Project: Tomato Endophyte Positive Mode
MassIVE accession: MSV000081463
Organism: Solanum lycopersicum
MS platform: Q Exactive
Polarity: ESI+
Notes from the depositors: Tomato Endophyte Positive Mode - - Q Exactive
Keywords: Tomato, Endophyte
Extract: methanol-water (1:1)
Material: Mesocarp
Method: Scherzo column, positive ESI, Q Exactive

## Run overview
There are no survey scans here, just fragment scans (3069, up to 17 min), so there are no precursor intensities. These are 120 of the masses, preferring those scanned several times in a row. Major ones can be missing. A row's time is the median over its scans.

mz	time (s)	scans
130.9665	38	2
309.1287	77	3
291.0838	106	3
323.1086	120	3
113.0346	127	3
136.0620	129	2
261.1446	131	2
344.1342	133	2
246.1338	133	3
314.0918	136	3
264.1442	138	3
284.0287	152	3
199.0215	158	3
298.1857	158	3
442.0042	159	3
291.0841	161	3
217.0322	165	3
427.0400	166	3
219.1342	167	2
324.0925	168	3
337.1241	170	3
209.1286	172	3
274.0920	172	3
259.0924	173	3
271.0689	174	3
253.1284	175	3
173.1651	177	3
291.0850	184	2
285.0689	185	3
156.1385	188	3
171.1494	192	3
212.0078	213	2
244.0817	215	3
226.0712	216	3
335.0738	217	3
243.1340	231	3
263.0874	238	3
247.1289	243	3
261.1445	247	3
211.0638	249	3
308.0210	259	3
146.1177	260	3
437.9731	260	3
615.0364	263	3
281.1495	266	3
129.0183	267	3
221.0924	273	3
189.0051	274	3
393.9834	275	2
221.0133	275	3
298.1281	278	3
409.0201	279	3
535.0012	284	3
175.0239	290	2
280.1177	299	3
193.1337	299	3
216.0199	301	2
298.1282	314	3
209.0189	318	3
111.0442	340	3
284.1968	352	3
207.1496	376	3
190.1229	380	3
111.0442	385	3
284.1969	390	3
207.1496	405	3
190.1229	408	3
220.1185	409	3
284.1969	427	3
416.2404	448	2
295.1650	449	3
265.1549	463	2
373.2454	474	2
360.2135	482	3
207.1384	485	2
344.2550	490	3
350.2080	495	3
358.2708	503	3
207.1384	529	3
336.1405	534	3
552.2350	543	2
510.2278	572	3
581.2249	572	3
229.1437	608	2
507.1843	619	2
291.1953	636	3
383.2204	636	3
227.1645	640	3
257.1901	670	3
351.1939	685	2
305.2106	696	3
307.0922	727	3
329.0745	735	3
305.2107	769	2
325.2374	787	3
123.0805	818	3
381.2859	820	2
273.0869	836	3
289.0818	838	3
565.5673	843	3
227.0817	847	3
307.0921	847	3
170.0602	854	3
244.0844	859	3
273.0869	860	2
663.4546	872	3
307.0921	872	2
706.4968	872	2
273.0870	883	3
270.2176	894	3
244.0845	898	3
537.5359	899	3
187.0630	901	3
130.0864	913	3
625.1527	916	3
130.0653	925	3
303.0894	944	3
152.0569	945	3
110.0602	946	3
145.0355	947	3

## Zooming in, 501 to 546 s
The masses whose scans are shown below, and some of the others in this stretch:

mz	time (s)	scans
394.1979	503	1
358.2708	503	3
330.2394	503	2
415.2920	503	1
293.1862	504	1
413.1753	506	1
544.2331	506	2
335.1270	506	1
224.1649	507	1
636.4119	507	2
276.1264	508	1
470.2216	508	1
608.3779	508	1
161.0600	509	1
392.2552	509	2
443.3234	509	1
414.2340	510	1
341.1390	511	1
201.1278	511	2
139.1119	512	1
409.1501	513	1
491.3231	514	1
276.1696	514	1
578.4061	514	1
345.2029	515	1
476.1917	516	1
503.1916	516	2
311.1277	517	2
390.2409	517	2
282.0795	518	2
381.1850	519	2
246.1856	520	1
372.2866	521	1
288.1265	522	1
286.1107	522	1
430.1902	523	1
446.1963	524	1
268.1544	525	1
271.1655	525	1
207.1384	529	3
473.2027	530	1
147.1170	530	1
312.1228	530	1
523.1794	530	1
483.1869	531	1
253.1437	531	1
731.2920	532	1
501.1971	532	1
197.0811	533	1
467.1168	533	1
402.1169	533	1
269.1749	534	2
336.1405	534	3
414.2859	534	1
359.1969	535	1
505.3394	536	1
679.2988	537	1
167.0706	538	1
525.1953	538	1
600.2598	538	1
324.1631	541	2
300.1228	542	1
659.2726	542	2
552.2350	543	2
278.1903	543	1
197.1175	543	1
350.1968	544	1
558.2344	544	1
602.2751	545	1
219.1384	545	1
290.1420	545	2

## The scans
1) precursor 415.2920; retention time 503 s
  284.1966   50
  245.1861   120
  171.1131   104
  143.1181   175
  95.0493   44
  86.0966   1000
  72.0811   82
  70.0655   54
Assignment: [M+H]+ of C20H38N4O5; a weak lead is CC(C)CC(NC(=O)C(CC(C)C)NC(=O)C(NC(=O)C(C)N)C(C)C)C(=O)O or something close to it. Estimated probability 0.51.
Assigned peaks: 70.0655 = C4H8N+; 72.0811 = C4H10N+; 86.0966 = C5H12N+; 95.0493 = C6H7O+; 143.1181 = C7H15N2O+; 171.1131 = C8H15N2O2+; 245.1861 = C12H25N2O3+; 284.1966 = C14H26N3O3+

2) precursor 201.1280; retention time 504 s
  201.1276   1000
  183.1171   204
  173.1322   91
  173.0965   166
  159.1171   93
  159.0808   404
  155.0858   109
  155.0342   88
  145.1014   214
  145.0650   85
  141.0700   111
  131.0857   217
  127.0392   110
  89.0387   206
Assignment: Neutral losses: H2O to 183.1171, C2H4 to 173.0965, C3H6 to 159.0808, C2H6O to 155.0858. Low-mass fragments fit 173.1322 C13H17+, 159.1171 C12H15+, 155.0858 C12H11+, 145.1014 C11H13+, 141.0700 C11H9+, 131.0857 C10H11+, 89.0387 C7H5+.

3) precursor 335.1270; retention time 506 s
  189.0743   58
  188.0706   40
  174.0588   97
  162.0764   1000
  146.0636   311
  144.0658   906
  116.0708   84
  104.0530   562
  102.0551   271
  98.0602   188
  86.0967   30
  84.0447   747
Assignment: Ion C13H23N2O6S+, likely [M+H]+ of C13H22N2O6S; structure open. Estimated probability 0.92.
Assigned peaks: 84.0447 = C4H6NO+; 98.0602 = C5H8NO+; 102.0551 = C4H8NO2+; 104.0530 = C4H10NS+; 116.0708 = C5H10NO2+; 144.0658 = C6H10NO3+; 146.0636 = C6H12NOS+; 162.0764 = C6H12NO4+; 174.0588 = C7H12NO2S+; 189.0743 = C12H13S+
Ranked candidates for C13H22N2O6S [M+H]+: COC(=O)C(CCC(=O)O)NC(=O)C(CCSC)NC(C)=O (in silico), p=0.20; none of these, p=0.80

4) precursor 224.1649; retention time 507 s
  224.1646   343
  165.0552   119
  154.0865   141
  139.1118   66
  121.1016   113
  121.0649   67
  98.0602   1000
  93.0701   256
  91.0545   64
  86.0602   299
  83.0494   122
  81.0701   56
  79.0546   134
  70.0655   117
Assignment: Ion formula C13H22NO2+; adduct and structure open. Estimated probability 0.99.
Assigned peaks: 70.0655 = C4H8N+; 79.0546 = C6H7+; 81.0701 = C6H9+; 83.0494 = C5H7O+; 86.0602 = C4H8NO+; 91.0545 = C7H7+; 93.0701 = C7H9+; 98.0602 = C5H8NO+; 121.0649 = C8H9O+; 121.1016 = C9H13+; 139.1118 = C9H15O+ loss of C4H7NO; 154.0865 = C8H12NO2+ loss of C5H10; 224.1646 = C13H22NO2+ (precursor)

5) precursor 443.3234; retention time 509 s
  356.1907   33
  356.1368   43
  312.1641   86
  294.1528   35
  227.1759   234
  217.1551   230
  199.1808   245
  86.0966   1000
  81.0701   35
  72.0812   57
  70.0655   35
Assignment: Ion C22H43N4O5+, likely [M+H]+ of C22H42N4O5; structure open. Estimated probability 0.94.
Assigned peaks: 72.0812 = C4H10N+; 86.0966 = C5H12N+; 199.1808 = C11H23N2O+; 217.1551 = C10H21N2O3+; 227.1759 = C12H23N2O2+

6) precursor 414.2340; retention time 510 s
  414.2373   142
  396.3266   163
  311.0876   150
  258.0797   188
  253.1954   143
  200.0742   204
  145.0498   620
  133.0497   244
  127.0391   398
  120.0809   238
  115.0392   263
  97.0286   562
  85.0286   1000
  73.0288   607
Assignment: Ion formula C17H36NO10+; adduct and structure open. Estimated probability 1.00. Class: Fatty Acyls.
Assigned peaks: 73.0288 = C3H5O2+; 85.0286 = C4H5O2+; 97.0286 = C5H5O2+; 115.0392 = C5H7O3+; 127.0391 = C6H7O3+; 133.0497 = C5H9O4+; 145.0498 = C6H9O4+; 414.2373 = C17H36NO10+ (precursor)

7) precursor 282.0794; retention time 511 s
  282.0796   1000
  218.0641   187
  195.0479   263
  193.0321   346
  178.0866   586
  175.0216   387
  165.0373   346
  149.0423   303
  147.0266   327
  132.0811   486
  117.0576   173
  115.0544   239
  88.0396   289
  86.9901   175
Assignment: Best ion formula, uncertain: C13H16NO4S+. Estimated probability 0.78.
Assigned peaks: 86.9901 = C3H3OS+; 88.0396 = C3H6NO2+; 115.0544 = C9H7+; 117.0576 = C8H7N+•; 132.0811 = C9H10N+; 147.0266 = C9H7S+; 149.0423 = C9H9S+; 165.0373 = C9H9OS+; 175.0216 = C10H7OS+; 178.0866 = C10H12NO2+; 193.0321 = C10H9O2S+ loss of C3H7NO2; 195.0479 = C10H11O2S+ loss of C3H5NO2; 218.0641 = C12H12NOS+ loss of CH2O2 + H2O; 282.0796 = C13H16NO4S+ (precursor)

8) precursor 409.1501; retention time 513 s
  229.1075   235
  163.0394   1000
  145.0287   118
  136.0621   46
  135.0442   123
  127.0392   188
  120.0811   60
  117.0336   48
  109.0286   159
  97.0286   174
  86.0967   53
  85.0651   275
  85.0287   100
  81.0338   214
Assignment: Ion formula C20H25O9+; adduct and structure open. Estimated probability 1.00.
Assigned peaks: 81.0338 = C5H5O+; 85.0287 = C4H5O2+; 85.0651 = C5H9O+; 97.0286 = C5H5O2+; 109.0286 = C6H5O2+; 117.0336 = C8H5O+; 127.0392 = C6H7O3+; 135.0442 = C8H7O2+; 145.0287 = C9H5O2+; 163.0394 = C9H7O3+; 229.1075 = C11H17O5+

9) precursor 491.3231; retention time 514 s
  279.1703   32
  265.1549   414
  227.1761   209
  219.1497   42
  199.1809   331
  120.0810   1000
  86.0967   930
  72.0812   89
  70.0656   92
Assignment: Ion C26H43N4O5+, likely [M+H]+ of C26H42N4O5; structure open. Estimated probability 0.96. Class: Polypeptides.
Assigned peaks: 70.0656 = C4H8N+; 72.0812 = C4H10N+; 86.0967 = C5H12N+; 120.0810 = C8H10N+; 199.1809 = C11H23N2O+; 219.1497 = C13H19N2O+; 227.1761 = C12H23N2O2+; 265.1549 = C14H21N2O3+
Ranked candidates for C26H42N4O5 [M+H]+: CC(C)CC(N)C(=O)NC(CC(C)C)C(=O)NC(C(=O)NC(Cc1ccccc1)C(=O)O)C(C)C, p=0.13; CCC(C)C(NC(=O)C(N)CC(C)C)C(=O)NC(C(=O)NC(Cc1ccccc1)C(=O)O)C(C)C (in silico), p=0.03; none of these, p=0.84

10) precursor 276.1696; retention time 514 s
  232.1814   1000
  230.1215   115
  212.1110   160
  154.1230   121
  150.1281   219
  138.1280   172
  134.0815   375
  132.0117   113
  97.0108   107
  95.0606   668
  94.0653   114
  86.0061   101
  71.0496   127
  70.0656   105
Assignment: Low-mass fragments fit 154.1230 C9H16NO+, 150.1281 C10H16N+, 138.1280 C9H16N+, 95.0606 C5H7N2+, 94.0653 C6H8N+, 71.0496 C4H7O+, 70.0656 C4H8N+.

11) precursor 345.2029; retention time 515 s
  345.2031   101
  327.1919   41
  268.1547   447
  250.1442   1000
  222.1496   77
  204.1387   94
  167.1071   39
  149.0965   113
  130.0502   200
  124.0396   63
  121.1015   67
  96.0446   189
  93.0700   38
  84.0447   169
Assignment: Ion C16H29N2O6+, likely [M+H]+ of C16H28N2O6; structure open. Estimated probability 0.74.
Assigned peaks: 84.0447 = C4H6NO+; 96.0446 = C5H6NO+; 121.1015 = C9H13+; 124.0396 = C6H6NO2+; 130.0502 = C5H8NO3+; 149.0965 = C10H13O+; 204.1387 = C13H18NO+; 222.1496 = C13H20NO2+; 250.1442 = C14H20NO3+; 268.1547 = C14H22NO4+ loss of C2H7NO2; 327.1919 = C16H27N2O5+ loss of H2O; 345.2031 = C16H29N2O6+ (precursor)

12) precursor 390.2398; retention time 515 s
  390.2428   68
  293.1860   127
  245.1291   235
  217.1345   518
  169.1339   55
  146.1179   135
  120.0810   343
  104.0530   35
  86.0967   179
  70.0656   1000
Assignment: Ion C21H32N3O4+, likely [M+H]+ of C21H31N3O4; structure open. Estimated probability 0.99. Class: Carboxylic acids and derivatives.
Assigned peaks: 70.0656 = C4H8N+; 86.0967 = C5H12N+; 120.0810 = C8H10N+; 146.1179 = C7H16NO2+; 169.1339 = C9H17N2O+; 217.1345 = C13H17N2O+; 245.1291 = C14H17N2O2+; 293.1860 = C16H25N2O3+ loss of C5H7NO; 390.2428 = C21H32N3O4+ (precursor)
Ranked candidates for C21H31N3O4 [M+H]+: COC(=O)C(CC(C)C)NC(=O)C(Cc1ccccc1)NC(=O)C1CCCN1 (in silico), p=0.11; CCC(C)C(NC(=O)C(Cc1ccccc1)NC(=O)C1CCCN1)C(=O)OC (in silico), p=0.06; none of these, p=0.83

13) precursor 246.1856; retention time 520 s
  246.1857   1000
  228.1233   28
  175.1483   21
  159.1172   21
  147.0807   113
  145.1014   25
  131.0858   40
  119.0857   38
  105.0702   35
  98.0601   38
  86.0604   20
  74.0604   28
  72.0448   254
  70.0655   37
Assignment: Ion formula C16H24NO+; adduct and structure open. Estimated probability 0.95.
Assigned peaks: 70.0655 = C4H8N+; 72.0448 = C3H6NO+; 74.0604 = C3H8NO+; 86.0604 = C4H8NO+; 98.0601 = C5H8NO+; 105.0702 = C8H9+; 119.0857 = C9H11+; 131.0858 = C10H11+; 145.1014 = C11H13+; 147.0807 = C10H11O+ loss of C6H13N; 159.1172 = C12H15+ loss of C4H9NO; 175.1483 = C13H19+ loss of C3H5NO; 246.1857 = C16H24NO+ (precursor)

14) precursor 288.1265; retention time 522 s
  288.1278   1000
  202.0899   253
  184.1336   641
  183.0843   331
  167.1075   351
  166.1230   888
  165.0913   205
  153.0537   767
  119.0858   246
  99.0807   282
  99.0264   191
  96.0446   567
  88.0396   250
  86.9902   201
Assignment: Ion formula C13H22NO4S+; adduct and structure open. Estimated probability 0.95.
Assigned peaks: 86.9902 = C3H3OS+; 88.0396 = C3H6NO2+; 96.0446 = C5H6NO+; 99.0264 = C5H7S+; 99.0807 = C6H11O+; 119.0858 = C9H11+; 165.0913 = C10H13O2+; 166.1230 = C10H16NO+; 167.1075 = C10H15O2+; 183.0843 = C10H15OS+; 184.1336 = C10H18NO2+; 202.0899 = C9H16NO2S+ loss of C4H6O2; 288.1278 = C13H22NO4S+ (precursor)

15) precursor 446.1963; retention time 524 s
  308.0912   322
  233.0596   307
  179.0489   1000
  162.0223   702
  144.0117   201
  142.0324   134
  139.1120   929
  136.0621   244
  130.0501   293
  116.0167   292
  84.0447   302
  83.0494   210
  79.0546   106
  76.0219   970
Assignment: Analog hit: a known compound | CC(C)=CCCC(C)=CCNC(CCC(=O)NC(CS)C(=O)NCC(=O)O)C(=O)O | [M+H]+ | delta +1.9793 | +O -CH2. Ion C19H32N3O7S+, neutral C19H31N3O7S. The scaffold is a hypothesis.
Assigned peaks: 76.0219 = C2H6NS+; 79.0546 = C6H7+; 83.0494 = C5H7O+; 84.0447 = C4H6NO+; 116.0167 = C4H6NOS+; 130.0501 = C5H8NO3+; 139.1120 = C9H15O+; 142.0324 = C6H8NOS+; 144.0117 = C5H6NO2S+; 162.0223 = C5H8NO3S+; 308.0912 = C10H18N3O6S+

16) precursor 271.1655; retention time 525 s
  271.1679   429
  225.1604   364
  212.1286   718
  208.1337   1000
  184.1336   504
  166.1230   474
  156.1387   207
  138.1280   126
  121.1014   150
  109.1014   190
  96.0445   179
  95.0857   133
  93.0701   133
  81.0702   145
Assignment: Ion C13H23N2O4+, likely [M+H]+ of C13H22N2O4; structure open. Estimated probability 0.82.
Assigned peaks: 81.0702 = C6H9+; 93.0701 = C7H9+; 95.0857 = C7H11+; 96.0445 = C5H6NO+; 109.1014 = C8H13+; 121.1014 = C9H13+; 138.1280 = C9H16N+; 156.1387 = C9H18NO+; 166.1230 = C10H16NO+; 184.1336 = C10H18NO2+ loss of C3H5NO2; 208.1337 = C12H18NO2+ loss of CH5NO2; 212.1286 = C11H18NO3+ loss of C2H5NO; 225.1604 = C12H21N2O2+ loss of CH2O2; 271.1679 = C13H23N2O4+ (precursor)
Ranked candidates for C13H22N2O4 [M+H]+: CCCCCC=CC(=O)CNC(CC(N)=O)C(=O)O (in silico), p=0.14; none of these, p=0.86

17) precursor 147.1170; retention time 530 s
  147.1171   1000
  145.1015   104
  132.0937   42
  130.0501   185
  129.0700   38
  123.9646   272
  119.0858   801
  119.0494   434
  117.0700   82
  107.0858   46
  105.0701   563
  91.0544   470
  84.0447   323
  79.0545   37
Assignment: Ion formula C11H15+; adduct and structure open. Estimated probability 1.00.
Assigned peaks: 79.0545 = C6H7+ loss of C5H8; 91.0544 = C7H7+ loss of C4H8; 105.0701 = C8H9+ loss of C3H6; 107.0858 = C8H11+ loss of C3H4; 117.0700 = C9H9+ loss of C2H6; 119.0858 = C9H11+ loss of C2H4; 147.1171 = C11H15+ (precursor)

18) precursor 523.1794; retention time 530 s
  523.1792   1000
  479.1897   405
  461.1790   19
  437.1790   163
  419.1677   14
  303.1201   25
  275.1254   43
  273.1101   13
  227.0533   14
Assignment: Ion C23H32NaO12+, likely [M+Na]+ of C23H32O12; structure open. Estimated probability 0.95.
Assigned peaks: 275.1254 = C14H20NaO4+; 303.1201 = C15H20NaO5+; 437.1790 = C20H30NaO9+ loss of C3H2O3; 461.1790 = C22H30NaO9+ loss of CH2O3; 479.1897 = C22H32NaO10+ loss of CO2; 523.1792 = C23H32NaO12+ (precursor)

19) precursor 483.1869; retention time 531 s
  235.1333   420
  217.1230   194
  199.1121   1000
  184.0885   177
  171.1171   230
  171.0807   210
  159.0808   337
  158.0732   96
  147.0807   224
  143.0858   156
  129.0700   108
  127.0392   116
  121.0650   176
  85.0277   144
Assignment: Ion C23H31O11+, likely [M+H]+ of C23H30O11; structure open. Estimated probability 0.91.
Assigned peaks: 85.0277 = C4H5O2+; 121.0650 = C8H9O+; 127.0392 = C6H7O3+; 129.0700 = C10H9+; 143.0858 = C11H11+; 147.0807 = C10H11O+; 159.0808 = C11H11O+; 171.0807 = C12H11O+; 171.1171 = C13H15+; 184.0885 = C13H12O+•; 199.1121 = C14H15O+; 217.1230 = C14H17O2+; 235.1333 = C14H19O3+

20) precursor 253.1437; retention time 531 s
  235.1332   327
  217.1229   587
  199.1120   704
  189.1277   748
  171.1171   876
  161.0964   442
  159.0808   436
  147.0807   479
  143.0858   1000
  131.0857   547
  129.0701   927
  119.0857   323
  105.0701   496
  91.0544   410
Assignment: Ion formula C14H21O4+; adduct and structure open. Estimated probability 1.00.
Assigned peaks: 91.0544 = C7H7+; 105.0701 = C8H9+; 119.0857 = C9H11+; 129.0701 = C10H9+; 131.0857 = C10H11+; 143.0858 = C11H11+; 147.0807 = C10H11O+; 159.0808 = C11H11O+; 161.0964 = C11H13O+ loss of C3H8O3; 171.1171 = C13H15+; 189.1277 = C13H17O+ loss of CH2O2 + H2O; 199.1120 = C14H15O+ loss of 3 H2O; 217.1229 = C14H17O2+ loss of 2 H2O; 235.1332 = C14H19O3+ loss of H2O

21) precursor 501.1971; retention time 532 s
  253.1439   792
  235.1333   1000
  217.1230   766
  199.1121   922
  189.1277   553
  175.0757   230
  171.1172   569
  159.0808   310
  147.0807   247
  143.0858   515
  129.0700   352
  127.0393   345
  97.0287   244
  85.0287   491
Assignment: Elutes with scan 18, and the two masses fit one molecule, C23H32O12, as [M+Na]+ there and [M+H]+ here. That would make the ion C23H33O12+.
Assigned peaks: 85.0287 = C4H5O2+; 97.0287 = C5H5O2+; 127.0393 = C6H7O3+; 129.0700 = C10H9+; 143.0858 = C11H11+; 147.0807 = C10H11O+; 159.0808 = C11H11O+; 171.1172 = C13H15+; 175.0757 = C11H11O2+; 189.1277 = C13H17O+; 199.1121 = C14H15O+; 217.1230 = C14H17O2+; 235.1333 = C14H19O3+; 253.1439 = C14H21O4+

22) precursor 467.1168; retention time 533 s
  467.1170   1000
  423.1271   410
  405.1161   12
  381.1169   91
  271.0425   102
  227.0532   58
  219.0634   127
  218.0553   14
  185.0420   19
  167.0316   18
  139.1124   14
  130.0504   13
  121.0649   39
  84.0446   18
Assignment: Ion C19H24NaO12+, likely [M+Na]+ of C19H24O12; structure open. Estimated probability 0.95. Class: Organooxygen compounds.
Assigned peaks: 121.0649 = C8H9O+; 167.0316 = C6H8NaO4+; 185.0420 = C6H10NaO5+; 219.0634 = C10H12NaO4+; 227.0532 = C8H12NaO6+; 271.0425 = C9H12NaO8+; 381.1169 = C16H22NaO9+ loss of C3H2O3; 423.1271 = C18H24NaO10+ loss of CO2; 467.1170 = C19H24NaO12+ (precursor)

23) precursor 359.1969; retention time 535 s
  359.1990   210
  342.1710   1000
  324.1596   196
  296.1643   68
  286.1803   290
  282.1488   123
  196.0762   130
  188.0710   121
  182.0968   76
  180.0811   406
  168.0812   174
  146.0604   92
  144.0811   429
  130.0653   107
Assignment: Ion C20H27N2O4+, likely [M+H]+ of C20H26N2O4; structure open. Estimated probability 0.88.
Assigned peaks: 130.0653 = C9H8N+; 144.0811 = C10H10N+; 146.0604 = C9H8NO+; 168.0812 = C12H10N+; 180.0811 = C13H10N+; 182.0968 = C13H12N+; 188.0710 = C11H10NO2+; 196.0762 = C13H10NO+; 282.1488 = C18H20NO2+ loss of C2H7NO2; 286.1803 = C18H24NO2+ loss of C2H3NO2; 296.1643 = C19H22NO2+ loss of CH5NO2; 324.1596 = C20H22NO3+ loss of H2O + NH3; 342.1710 = C20H24NO4+ loss of NH3; 359.1990 = C20H27N2O4+ (precursor)
Ranked candidates for C20H26N2O4 [M+H]+: O=C(O)CCCCCCCC1NC(C(=O)O)Cc2c1[nH]c1ccccc21 (in silico), p=0.15; none of these, p=0.85

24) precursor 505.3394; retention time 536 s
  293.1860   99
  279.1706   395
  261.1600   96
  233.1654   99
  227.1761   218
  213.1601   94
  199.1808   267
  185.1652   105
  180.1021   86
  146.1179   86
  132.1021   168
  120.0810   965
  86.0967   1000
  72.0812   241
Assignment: Ion C27H45N4O5+, likely [M+H]+ of C27H44N4O5; structure open. Estimated probability 0.98.
Assigned peaks: 72.0812 = C4H10N+; 86.0967 = C5H12N+; 120.0810 = C8H10N+; 132.1021 = C6H14NO2+; 146.1179 = C7H16NO2+; 180.1021 = C10H14NO2+; 185.1652 = C10H21N2O+; 199.1808 = C11H23N2O+; 213.1601 = C11H21N2O2+; 227.1761 = C12H23N2O2+; 233.1654 = C14H21N2O+; 261.1600 = C15H21N2O2+; 279.1706 = C15H23N2O3+; 293.1860 = C16H25N2O3+

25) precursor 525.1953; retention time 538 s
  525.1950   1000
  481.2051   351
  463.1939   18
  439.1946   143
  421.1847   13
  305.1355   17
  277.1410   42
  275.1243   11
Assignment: Ion C23H34NaO12+, likely [M+Na]+ of C23H34O12; structure open. Estimated probability 0.95.
Assigned peaks: 277.1410 = C14H22NaO4+; 305.1355 = C15H22NaO5+; 439.1946 = C20H32NaO9+ loss of C3H2O3; 463.1939 = C22H32NaO9+ loss of CH2O3; 481.2051 = C22H34NaO10+ loss of CO2; 525.1950 = C23H34NaO12+ (precursor)
Ranked candidates for C23H34O12 [M+Na]+: CCC=CCC=CCC(=O)C(CCCC(=O)O)OC1OC(COC(=O)CC(=O)O)C(O)C(O)C1O, p=0.24; none of these, p=0.76

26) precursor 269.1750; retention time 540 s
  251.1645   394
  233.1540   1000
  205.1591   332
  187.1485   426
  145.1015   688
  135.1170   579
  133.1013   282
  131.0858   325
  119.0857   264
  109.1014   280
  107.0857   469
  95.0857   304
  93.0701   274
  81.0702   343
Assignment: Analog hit: FA 18:2;O3 | [M+H-H2O]+ | delta -42.0470 | -C3H6. Ion formula C15H25O4+. The scaffold is a hypothesis.
Assigned peaks: 81.0702 = C6H9+; 93.0701 = C7H9+; 95.0857 = C7H11+; 107.0857 = C8H11+; 109.1014 = C8H13+; 119.0857 = C9H11+; 131.0858 = C10H11+; 133.1013 = C10H13+; 135.1170 = C10H15+; 145.1015 = C11H13+; 187.1485 = C14H19+; 233.1540 = C15H21O2+ loss of 2 H2O; 251.1645 = C15H23O3+ loss of H2O

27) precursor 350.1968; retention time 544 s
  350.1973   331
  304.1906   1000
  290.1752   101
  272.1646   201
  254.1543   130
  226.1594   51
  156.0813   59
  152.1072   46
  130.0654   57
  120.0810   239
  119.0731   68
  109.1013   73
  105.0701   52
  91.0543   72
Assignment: Ion C19H28NO5+, likely [M+H]+ of C19H27NO5; structure open. Estimated probability 0.80.
Assigned peaks: 91.0543 = C7H7+; 105.0701 = C8H9+; 109.1013 = C8H13+; 120.0810 = C8H10N+; 130.0654 = C9H8N+; 152.1072 = C9H14NO+; 156.0813 = C11H10N+; 226.1594 = C16H20N+; 254.1543 = C17H20NO+; 272.1646 = C17H22NO2+ loss of C2H6O3; 290.1752 = C17H24NO3+ loss of C2H4O2; 304.1906 = C18H26NO3+ loss of CH2O2; 350.1973 = C19H28NO5+ (precursor)

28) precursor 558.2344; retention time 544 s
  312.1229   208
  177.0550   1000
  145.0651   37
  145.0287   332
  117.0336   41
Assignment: Ion formula C29H36NO10+; adduct and structure open. Estimated probability 0.94.
Assigned peaks: 117.0336 = C8H5O+; 145.0287 = C9H5O2+; 177.0550 = C10H9O3+; 312.1229 = C18H18NO4+

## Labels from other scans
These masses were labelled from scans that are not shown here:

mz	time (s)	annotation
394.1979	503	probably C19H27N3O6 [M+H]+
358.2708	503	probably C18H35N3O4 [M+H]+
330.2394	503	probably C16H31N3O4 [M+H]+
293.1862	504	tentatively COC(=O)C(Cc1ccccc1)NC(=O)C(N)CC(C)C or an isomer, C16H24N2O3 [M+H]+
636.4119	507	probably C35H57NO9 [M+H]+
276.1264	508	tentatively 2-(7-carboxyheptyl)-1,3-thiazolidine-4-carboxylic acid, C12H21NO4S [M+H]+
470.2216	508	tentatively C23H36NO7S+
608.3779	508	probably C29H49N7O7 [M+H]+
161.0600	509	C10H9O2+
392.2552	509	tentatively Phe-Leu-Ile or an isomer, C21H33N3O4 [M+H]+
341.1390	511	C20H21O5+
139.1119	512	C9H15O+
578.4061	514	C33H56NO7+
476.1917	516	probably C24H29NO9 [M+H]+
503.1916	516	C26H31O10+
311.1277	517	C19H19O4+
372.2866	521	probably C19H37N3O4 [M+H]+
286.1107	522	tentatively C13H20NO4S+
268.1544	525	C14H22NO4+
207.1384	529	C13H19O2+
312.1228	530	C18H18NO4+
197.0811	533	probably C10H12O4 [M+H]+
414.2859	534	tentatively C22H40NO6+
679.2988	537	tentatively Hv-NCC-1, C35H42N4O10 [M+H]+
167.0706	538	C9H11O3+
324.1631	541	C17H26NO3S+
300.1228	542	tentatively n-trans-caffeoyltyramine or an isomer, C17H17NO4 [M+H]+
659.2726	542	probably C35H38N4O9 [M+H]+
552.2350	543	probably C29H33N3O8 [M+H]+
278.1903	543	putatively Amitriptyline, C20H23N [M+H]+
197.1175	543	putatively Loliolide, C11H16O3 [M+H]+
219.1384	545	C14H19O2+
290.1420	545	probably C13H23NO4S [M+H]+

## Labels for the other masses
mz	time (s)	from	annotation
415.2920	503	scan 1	tentatively CC(C)CC(NC(=O)C(CC(C)C)NC(=O)C(NC(=O)C(C)N)C(C)C)C(=O)O or an isomer, C20H38N4O5 [M+H]+
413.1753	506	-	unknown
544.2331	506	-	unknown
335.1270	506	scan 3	probably C13H22N2O6S [M+H]+
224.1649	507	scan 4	C13H22NO2+
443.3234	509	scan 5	probably C22H42N4O5 [M+H]+
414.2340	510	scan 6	C17H36NO10+
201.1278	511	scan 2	unknown
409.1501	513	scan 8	C20H25O9+
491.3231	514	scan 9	probably C26H42N4O5 [M+H]+
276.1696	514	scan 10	unknown
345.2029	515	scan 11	probably C16H28N2O6 [M+H]+
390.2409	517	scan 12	probably C21H31N3O4 [M+H]+
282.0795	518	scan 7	tentatively C13H16NO4S+
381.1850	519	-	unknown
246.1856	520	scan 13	C16H24NO+
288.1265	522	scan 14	C13H22NO4S+
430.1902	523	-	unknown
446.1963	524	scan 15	probably C19H31N3O7S [M+H]+
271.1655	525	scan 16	probably C13H22N2O4 [M+H]+
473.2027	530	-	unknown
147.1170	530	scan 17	C11H15+
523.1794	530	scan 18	probably C23H32O12 [M+Na]+
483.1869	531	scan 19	probably C23H30O11 [M+H]+
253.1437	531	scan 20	C14H21O4+
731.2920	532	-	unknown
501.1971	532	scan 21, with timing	probably [M+H]+ of the molecule that gives 523.1794 (C23H32O12)
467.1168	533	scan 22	probably C19H24O12 [M+Na]+
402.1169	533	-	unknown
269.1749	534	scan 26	C15H25O4+
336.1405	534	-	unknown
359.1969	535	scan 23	probably C20H26N2O4 [M+H]+
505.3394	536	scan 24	probably C27H44N4O5 [M+H]+
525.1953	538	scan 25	probably C23H34O12 [M+Na]+
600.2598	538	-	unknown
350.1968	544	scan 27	probably C19H27NO5 [M+H]+
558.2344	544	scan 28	C29H36NO10+
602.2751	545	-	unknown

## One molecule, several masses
- At 530 s, 2 masses probably come from one molecule, C23H32O12: 523.1794 [M+Na]+ and 501.1971 [M+H]+.